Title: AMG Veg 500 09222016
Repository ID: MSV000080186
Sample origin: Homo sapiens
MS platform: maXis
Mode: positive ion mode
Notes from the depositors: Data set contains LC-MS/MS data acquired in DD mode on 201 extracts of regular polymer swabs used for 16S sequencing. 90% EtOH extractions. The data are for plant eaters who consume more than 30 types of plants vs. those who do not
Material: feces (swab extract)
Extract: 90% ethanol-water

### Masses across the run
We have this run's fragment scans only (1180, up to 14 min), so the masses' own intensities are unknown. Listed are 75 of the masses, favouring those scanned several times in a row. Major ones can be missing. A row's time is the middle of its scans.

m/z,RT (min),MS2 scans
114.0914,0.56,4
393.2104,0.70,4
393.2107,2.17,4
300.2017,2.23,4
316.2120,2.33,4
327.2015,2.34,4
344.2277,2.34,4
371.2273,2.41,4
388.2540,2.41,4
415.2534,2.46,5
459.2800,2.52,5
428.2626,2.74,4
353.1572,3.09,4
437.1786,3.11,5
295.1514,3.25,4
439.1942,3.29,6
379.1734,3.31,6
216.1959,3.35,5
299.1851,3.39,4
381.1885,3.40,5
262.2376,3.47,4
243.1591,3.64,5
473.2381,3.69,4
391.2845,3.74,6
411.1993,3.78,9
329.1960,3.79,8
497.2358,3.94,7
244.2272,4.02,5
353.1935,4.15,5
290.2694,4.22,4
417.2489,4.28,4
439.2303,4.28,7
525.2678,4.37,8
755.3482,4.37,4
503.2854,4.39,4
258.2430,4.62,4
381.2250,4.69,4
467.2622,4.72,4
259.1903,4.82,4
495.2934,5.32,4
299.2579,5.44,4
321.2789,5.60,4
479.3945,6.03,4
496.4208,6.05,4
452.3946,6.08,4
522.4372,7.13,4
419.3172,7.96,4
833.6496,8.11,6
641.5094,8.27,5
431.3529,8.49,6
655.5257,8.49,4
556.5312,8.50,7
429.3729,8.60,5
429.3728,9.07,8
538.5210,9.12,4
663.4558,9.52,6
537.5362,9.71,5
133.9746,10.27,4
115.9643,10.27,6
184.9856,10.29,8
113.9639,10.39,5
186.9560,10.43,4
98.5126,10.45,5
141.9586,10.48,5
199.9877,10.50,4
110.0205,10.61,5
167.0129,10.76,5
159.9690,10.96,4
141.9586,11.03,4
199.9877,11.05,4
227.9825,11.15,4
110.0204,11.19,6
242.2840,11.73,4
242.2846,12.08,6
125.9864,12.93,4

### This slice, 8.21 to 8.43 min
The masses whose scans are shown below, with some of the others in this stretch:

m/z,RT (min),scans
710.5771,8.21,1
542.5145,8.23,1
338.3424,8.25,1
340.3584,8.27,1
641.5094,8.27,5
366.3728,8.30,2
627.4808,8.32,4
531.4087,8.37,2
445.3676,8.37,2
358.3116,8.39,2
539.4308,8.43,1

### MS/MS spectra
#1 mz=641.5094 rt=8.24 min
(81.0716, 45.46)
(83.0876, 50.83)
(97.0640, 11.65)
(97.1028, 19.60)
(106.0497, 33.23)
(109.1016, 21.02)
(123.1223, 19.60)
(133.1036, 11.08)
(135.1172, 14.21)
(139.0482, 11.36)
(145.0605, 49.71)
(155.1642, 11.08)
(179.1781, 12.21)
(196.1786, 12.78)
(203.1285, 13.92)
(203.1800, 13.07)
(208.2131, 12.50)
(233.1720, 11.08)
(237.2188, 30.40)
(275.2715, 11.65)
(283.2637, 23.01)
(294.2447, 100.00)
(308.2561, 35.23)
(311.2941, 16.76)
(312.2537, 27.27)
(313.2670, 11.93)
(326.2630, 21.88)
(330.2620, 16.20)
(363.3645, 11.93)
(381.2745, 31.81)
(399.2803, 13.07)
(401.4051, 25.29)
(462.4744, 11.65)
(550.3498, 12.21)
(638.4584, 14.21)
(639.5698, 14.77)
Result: Tentative composition C36H69N2O7+.

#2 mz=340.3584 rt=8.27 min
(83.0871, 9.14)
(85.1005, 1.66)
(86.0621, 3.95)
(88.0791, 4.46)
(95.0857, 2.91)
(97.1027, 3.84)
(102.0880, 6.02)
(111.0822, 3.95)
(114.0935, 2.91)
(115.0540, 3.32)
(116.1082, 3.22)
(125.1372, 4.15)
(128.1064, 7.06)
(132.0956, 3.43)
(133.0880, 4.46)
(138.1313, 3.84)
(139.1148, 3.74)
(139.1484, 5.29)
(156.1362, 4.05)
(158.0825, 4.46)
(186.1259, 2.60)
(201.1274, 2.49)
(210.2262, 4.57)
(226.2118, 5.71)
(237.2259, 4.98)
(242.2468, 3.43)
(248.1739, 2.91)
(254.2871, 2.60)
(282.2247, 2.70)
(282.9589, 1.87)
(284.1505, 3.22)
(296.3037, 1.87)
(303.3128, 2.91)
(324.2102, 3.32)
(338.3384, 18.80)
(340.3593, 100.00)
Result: Tentative composition C22H46NO+. This scan alone may not settle the call.

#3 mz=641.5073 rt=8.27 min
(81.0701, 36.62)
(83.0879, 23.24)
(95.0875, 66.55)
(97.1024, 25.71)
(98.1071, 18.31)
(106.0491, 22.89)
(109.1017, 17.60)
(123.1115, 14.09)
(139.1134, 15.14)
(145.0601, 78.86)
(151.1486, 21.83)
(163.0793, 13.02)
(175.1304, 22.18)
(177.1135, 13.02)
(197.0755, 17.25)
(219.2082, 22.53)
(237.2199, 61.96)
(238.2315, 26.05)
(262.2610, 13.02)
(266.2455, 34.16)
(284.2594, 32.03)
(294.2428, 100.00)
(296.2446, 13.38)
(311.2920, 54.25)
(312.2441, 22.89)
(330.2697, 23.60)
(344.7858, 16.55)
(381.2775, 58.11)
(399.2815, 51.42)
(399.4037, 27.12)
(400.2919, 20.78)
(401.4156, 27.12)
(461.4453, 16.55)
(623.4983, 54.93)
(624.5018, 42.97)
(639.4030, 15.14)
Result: [M+H]+ of C36H68N2O7; probably NAGlySer 15:0/16:0, CCCCCCCCCCCCCCC(=O)OC(CCCCCCCC)CCCCCCC(=O)NCC(=O)NC(CO)C(=O)O or a near isomer.

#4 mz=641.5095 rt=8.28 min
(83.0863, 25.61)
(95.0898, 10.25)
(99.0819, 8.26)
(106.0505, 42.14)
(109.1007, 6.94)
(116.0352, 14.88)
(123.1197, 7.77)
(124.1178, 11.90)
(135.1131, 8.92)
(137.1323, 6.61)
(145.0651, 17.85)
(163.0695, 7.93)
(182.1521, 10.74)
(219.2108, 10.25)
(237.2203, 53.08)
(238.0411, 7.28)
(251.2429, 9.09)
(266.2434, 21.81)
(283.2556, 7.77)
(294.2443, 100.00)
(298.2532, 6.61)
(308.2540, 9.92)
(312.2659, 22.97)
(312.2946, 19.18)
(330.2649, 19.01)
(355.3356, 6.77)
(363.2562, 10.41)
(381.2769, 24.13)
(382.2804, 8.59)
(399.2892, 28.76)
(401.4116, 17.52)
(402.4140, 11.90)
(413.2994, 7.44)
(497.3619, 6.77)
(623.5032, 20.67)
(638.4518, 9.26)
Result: Ion C36H69N2O7+, likely [M+H]+ of C36H68N2O7; structure open.
Ranked candidates for C36H68N2O7 [M+H]+:
- NAGlySer 15:0/16:0, CCCCCCCCCCCCCCC(=O)OC(CCCCCCCC)CCCCCCC(=O)NCC(=O)NC(CO)C(=O)O (0.15)
- CC(C)CCCCCCCCCCCC(=O)OC(CCCCCCCCCCC(C)C)CC(=O)NCC(=O)NC(CO)C(=O)O (0.10)
- CCCCCCCCCCCCCC(=O)OC(CCCCCCCC)CCCCCCCC(=O)NCC(=O)NC(CO)C(=O)O (0.07)
- CCCCCCCCCCCC(CCCCCCCC(=O)NCC(=O)NC(CO)C(=O)O)OC(=O)CCCCCCCCCC (0.04)
- CCCCCCCCCCCCCCCCCCCC(=O)OC(CCCC)CCCCCC(=O)NCC(=O)NC(CO)C(=O)O (0.04)
- not listed (0.60)
Fragment ions:
- 83.0863 = C6H11+
- 106.0505 = C3H8NO3+
- 109.1007 = C8H13+
- 116.0352 = C4H6NO3+
- 135.1131 = C5H15N2O2+
- 137.1323 = C10H17+
- 145.0651 = C10H9O+
- 219.2108 = C16H27+
- 237.2203 = C16H29O+
- 294.2443 = C18H32NO2+
- 298.2532 = C21H32N+
- 330.2649 = C18H36NO4+
- 381.2769 = C21H37N2O4+
- 401.4116 = C24H53N2O2+
- 413.2994 = C22H41N2O5+
- 497.3619 = C27H49N2O6+
- 623.5032 = C36H67N2O6+ (loss of H2O)

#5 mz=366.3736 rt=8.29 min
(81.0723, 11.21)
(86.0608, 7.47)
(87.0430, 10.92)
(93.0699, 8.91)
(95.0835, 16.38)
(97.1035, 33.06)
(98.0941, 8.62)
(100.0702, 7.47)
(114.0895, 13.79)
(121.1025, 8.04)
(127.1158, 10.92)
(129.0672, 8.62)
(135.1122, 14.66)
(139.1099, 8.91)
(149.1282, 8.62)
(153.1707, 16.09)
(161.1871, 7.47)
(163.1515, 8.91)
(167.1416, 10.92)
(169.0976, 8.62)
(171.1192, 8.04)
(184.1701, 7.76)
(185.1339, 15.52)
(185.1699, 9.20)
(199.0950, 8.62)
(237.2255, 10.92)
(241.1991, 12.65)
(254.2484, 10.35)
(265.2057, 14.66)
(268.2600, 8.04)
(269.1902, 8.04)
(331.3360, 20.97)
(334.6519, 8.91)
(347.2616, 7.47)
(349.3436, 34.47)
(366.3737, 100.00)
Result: Tentative composition C24H48NO+.

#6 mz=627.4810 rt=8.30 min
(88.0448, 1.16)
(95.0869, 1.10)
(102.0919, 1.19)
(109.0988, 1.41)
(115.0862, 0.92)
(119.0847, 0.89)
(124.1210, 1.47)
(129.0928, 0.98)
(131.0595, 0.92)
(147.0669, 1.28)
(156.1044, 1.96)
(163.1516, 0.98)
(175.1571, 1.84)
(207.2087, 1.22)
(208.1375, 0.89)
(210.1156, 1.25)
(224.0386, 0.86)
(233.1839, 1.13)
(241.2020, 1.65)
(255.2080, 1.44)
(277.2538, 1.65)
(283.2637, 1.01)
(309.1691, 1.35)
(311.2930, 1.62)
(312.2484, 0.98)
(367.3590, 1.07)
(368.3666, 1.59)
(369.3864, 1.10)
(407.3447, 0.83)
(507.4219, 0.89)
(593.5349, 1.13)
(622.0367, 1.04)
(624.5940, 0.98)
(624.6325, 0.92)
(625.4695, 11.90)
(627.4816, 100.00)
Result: By mass alone: 115.0862 C5H11N2O+, 102.0919 C5H12NO+.

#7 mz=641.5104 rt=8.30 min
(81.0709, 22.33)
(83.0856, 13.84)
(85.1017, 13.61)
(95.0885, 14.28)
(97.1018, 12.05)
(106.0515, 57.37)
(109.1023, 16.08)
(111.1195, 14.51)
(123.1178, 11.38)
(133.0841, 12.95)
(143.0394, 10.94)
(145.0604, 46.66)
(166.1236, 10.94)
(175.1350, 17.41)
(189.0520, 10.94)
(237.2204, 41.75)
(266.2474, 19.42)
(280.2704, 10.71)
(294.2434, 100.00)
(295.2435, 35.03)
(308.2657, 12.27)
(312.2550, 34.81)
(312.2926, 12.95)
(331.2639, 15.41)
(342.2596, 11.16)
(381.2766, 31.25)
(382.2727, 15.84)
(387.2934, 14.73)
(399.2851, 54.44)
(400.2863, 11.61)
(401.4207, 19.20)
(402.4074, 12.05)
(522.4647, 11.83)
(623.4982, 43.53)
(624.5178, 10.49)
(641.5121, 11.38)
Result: Ion C36H69N2O7+, likely [M+H]+ of C36H68N2O7; structure open.
Ranked candidates for C36H68N2O7 [M+H]+:
- CC(C)CCCCCCCCCCCC(=O)OC(CCCCCCCCCCC(C)C)CC(=O)NCC(=O)NC(CO)C(=O)O (0.07)
- Topostin D (D640), CCCCCCCCCCCCCC(CC(=O)NCC(=O)NC(CO)C(=O)O)OC(=O)CCCCCCCCCCCC(C)C (0.06)
- NAGlySer 15:0/16:0, CCCCCCCCCCCCCCC(=O)OC(CCCCCCCC)CCCCCCC(=O)NCC(=O)NC(CO)C(=O)O (0.06)
- CCCCCCCCCCCCCC(=O)OC(CCCCCCCC)CCCCCCCC(=O)NCC(=O)NC(CO)C(=O)O (0.04)
- CCCCCCCCCCCCCCCCCC(=O)OC(CCCCCC)CCCCCC(=O)NCC(=O)NC(CO)C(=O)O (0.03)
- not listed (0.74)
Fragment ions:
- 81.0709 = C6H9+
- 83.0856 = C6H11+
- 85.1017 = C6H13+
- 97.1018 = C7H13+
- 109.1023 = C8H13+
- 123.1178 = C9H15+
- 145.0604 = C5H9N2O3+
- 166.1236 = C10H16NO+
- 175.1350 = C12H17N+•
- 237.2204 = C16H29O+
- 266.2474 = C17H32NO+
- 294.2434 = C18H32NO2+
- 295.2435 = C22H31+
- 312.2550 = C18H34NO3+
- 331.2639 = C22H35O2+
- 381.2766 = C21H37N2O4+
- 382.2727 = C22H38O5+•
- 399.2851 = C21H39N2O5+
- 402.4074 = C28H52N+
- 623.4982 = C36H67N2O6+ (loss of H2O)
- 641.5121 = C36H69N2O7+ precursor

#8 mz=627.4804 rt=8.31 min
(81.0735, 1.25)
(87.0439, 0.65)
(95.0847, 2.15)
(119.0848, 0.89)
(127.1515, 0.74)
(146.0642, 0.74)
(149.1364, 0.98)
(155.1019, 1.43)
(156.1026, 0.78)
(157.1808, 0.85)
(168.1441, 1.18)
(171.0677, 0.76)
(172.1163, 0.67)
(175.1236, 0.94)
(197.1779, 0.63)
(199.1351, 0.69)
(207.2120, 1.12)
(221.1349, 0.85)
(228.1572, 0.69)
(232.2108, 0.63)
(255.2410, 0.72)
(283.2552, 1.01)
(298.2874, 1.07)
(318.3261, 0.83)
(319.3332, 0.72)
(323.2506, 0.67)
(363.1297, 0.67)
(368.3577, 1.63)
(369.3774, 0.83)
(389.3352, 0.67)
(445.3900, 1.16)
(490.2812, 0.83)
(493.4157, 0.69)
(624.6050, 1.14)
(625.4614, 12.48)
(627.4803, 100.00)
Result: By mass alone: 156.1026 C8H14NO2+, 119.0848 C9H11+, 95.0847 C7H11+, 87.0439 C4H7O2+.

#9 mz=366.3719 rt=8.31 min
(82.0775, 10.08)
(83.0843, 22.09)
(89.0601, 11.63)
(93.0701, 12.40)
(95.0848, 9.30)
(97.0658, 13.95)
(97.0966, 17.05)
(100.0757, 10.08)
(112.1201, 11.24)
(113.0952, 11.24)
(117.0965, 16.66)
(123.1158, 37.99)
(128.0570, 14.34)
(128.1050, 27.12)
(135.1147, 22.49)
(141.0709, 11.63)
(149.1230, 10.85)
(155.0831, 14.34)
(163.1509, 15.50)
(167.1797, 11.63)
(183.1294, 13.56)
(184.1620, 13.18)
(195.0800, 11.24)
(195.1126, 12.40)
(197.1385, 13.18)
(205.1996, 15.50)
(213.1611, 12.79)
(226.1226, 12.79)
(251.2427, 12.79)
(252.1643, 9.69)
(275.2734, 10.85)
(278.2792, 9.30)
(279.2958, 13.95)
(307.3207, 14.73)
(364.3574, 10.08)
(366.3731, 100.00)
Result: Tentative composition C24H48NO+. This scan alone may not settle the call. Much of the strong signal is not assigned to this ion.

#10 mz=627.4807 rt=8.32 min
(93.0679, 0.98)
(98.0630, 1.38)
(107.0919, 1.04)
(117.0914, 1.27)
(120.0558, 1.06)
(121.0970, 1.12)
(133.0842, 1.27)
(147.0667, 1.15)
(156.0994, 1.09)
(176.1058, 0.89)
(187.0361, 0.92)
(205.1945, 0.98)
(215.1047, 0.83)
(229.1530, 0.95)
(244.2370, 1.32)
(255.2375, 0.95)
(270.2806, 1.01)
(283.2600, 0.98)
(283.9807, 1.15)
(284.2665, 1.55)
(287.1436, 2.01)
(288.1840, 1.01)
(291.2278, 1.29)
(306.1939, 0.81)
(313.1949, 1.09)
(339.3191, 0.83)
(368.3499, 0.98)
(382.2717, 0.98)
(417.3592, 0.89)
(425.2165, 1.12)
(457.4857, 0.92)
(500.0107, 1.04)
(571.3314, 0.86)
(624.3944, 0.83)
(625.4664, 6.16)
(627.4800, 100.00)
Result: By mass alone: 121.0970 C4H13N2O2+, 117.0914 C6H13O2+.

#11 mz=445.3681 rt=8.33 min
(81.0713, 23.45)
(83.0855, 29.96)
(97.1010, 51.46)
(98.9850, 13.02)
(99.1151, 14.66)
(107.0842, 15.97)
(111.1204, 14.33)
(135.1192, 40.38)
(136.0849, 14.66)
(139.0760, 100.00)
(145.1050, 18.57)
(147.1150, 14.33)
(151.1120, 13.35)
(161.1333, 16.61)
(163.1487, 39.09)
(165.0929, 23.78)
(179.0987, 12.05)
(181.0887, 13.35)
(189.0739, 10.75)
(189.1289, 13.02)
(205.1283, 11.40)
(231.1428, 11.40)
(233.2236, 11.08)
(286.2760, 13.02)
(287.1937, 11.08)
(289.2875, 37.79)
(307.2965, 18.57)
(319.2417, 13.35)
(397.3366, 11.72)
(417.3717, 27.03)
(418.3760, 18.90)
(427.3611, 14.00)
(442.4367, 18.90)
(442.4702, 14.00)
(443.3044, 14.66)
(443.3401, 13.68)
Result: By mass alone: 163.1487 C12H19+, 161.1333 C12H17+, 97.1010 C7H13+, 83.0855 C6H11+.

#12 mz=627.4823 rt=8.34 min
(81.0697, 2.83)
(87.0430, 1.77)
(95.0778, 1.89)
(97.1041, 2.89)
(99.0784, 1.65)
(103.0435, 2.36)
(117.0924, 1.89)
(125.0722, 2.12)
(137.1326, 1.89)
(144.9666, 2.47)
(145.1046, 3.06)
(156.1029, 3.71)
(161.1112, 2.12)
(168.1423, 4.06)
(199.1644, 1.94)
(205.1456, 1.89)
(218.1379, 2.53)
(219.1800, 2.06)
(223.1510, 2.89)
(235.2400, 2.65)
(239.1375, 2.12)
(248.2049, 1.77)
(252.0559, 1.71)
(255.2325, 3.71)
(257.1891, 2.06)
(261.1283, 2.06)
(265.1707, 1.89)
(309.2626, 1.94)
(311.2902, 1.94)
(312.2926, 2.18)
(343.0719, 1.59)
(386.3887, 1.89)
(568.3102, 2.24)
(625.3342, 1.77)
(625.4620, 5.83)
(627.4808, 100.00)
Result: By mass alone: 156.1029 C8H14NO2+, 137.1326 C10H17+, 81.0697 C6H9+.

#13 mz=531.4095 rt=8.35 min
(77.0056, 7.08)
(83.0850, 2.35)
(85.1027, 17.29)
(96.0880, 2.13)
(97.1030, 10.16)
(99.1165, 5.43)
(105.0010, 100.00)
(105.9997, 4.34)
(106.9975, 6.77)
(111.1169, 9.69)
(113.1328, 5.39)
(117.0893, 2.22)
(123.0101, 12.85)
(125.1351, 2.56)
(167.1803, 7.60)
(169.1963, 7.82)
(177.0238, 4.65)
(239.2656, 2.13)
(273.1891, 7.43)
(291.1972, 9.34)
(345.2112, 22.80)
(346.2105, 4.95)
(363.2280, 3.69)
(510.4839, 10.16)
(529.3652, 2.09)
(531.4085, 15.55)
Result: Level 3: C30H58O5S | [M+H]+ | CCCCCCCCCCCCOC(=O)CCSCCC(=O)OCCCCCCC(O)CCCCC or isomer The spectrum does not place double bonds or branches.
Fragment ions:
- 77.0056 = C2H5OS+
- 83.0850 = C6H11+
- 99.1165 = C7H15+
- 105.0010 = C3H5O2S+
- 111.1169 = C8H15+
- 113.1328 = C8H17+
- 167.1803 = C12H23+
- 273.1891 = C15H29O2S+
- 291.1972 = C18H27O3+
- 345.2112 = C18H33O4S+
- 531.4085 = C30H59O5S+ precursor

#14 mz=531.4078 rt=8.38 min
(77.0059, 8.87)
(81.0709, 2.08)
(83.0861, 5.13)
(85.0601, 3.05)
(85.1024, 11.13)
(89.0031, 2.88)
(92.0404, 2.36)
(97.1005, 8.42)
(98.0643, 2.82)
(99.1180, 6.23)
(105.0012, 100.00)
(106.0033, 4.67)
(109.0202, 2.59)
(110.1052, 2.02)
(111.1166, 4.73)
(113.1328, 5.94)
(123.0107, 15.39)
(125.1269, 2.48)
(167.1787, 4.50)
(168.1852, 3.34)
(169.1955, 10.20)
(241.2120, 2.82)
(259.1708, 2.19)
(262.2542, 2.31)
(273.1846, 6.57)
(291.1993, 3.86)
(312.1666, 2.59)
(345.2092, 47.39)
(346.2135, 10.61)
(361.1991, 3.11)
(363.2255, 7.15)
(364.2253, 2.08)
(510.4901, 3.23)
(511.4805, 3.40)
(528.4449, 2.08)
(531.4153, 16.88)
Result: [M+H]+ of C30H58O5S; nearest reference CCCCCCCCCCCCOC(=O)CCSCCC(=O)OCCCCCCC(O)CCCCC, or a close isomer. Chain isomers are possible.
Fragment ions:
- 77.0059 = C2H5OS+
- 83.0861 = C6H11+
- 97.1005 = C7H13+
- 105.0012 = C3H5O2S+
- 111.1166 = C8H15+
- 113.1328 = C8H17+
- 123.0107 = C3H7O3S+
- 167.1787 = C12H23+
- 169.1955 = C12H25+
- 273.1846 = C18H25O2+
- 291.1993 = C15H31O3S+
- 345.2092 = C18H33O4S+

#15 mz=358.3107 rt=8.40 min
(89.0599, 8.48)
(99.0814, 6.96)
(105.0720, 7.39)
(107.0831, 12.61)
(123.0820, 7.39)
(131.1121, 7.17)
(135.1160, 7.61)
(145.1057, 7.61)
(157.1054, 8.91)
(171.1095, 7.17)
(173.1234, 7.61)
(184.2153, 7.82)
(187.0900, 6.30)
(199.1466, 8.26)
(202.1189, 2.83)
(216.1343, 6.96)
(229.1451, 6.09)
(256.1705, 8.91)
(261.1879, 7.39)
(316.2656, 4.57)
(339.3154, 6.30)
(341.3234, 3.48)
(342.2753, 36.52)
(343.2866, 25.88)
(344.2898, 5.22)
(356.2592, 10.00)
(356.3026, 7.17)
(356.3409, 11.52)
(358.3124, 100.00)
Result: Mass differences fit C3H6 to 316.2656. By mass alone: 99.0814 C6H11O+, 89.0599 C4H9O2+.

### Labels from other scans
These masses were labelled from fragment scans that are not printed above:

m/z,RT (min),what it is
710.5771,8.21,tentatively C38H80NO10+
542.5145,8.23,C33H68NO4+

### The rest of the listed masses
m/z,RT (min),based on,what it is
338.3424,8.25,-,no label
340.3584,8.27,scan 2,tentatively C22H46NO+
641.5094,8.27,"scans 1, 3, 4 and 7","likely NAGlySer 15:0/16:0 or an isomer, C36H68N2O7 [M+H]+"
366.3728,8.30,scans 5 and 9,tentatively C24H48NO+
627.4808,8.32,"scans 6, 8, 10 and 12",no label
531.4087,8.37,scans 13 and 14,"tentatively CCCCCCCCCCCCOC(=O)CCSCCC(=O)OCCCCCCC(O)CCCCC or an isomer, C30H58O5S [M+H]+, usually a lab contaminant"
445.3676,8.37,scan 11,no label
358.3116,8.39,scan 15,no label
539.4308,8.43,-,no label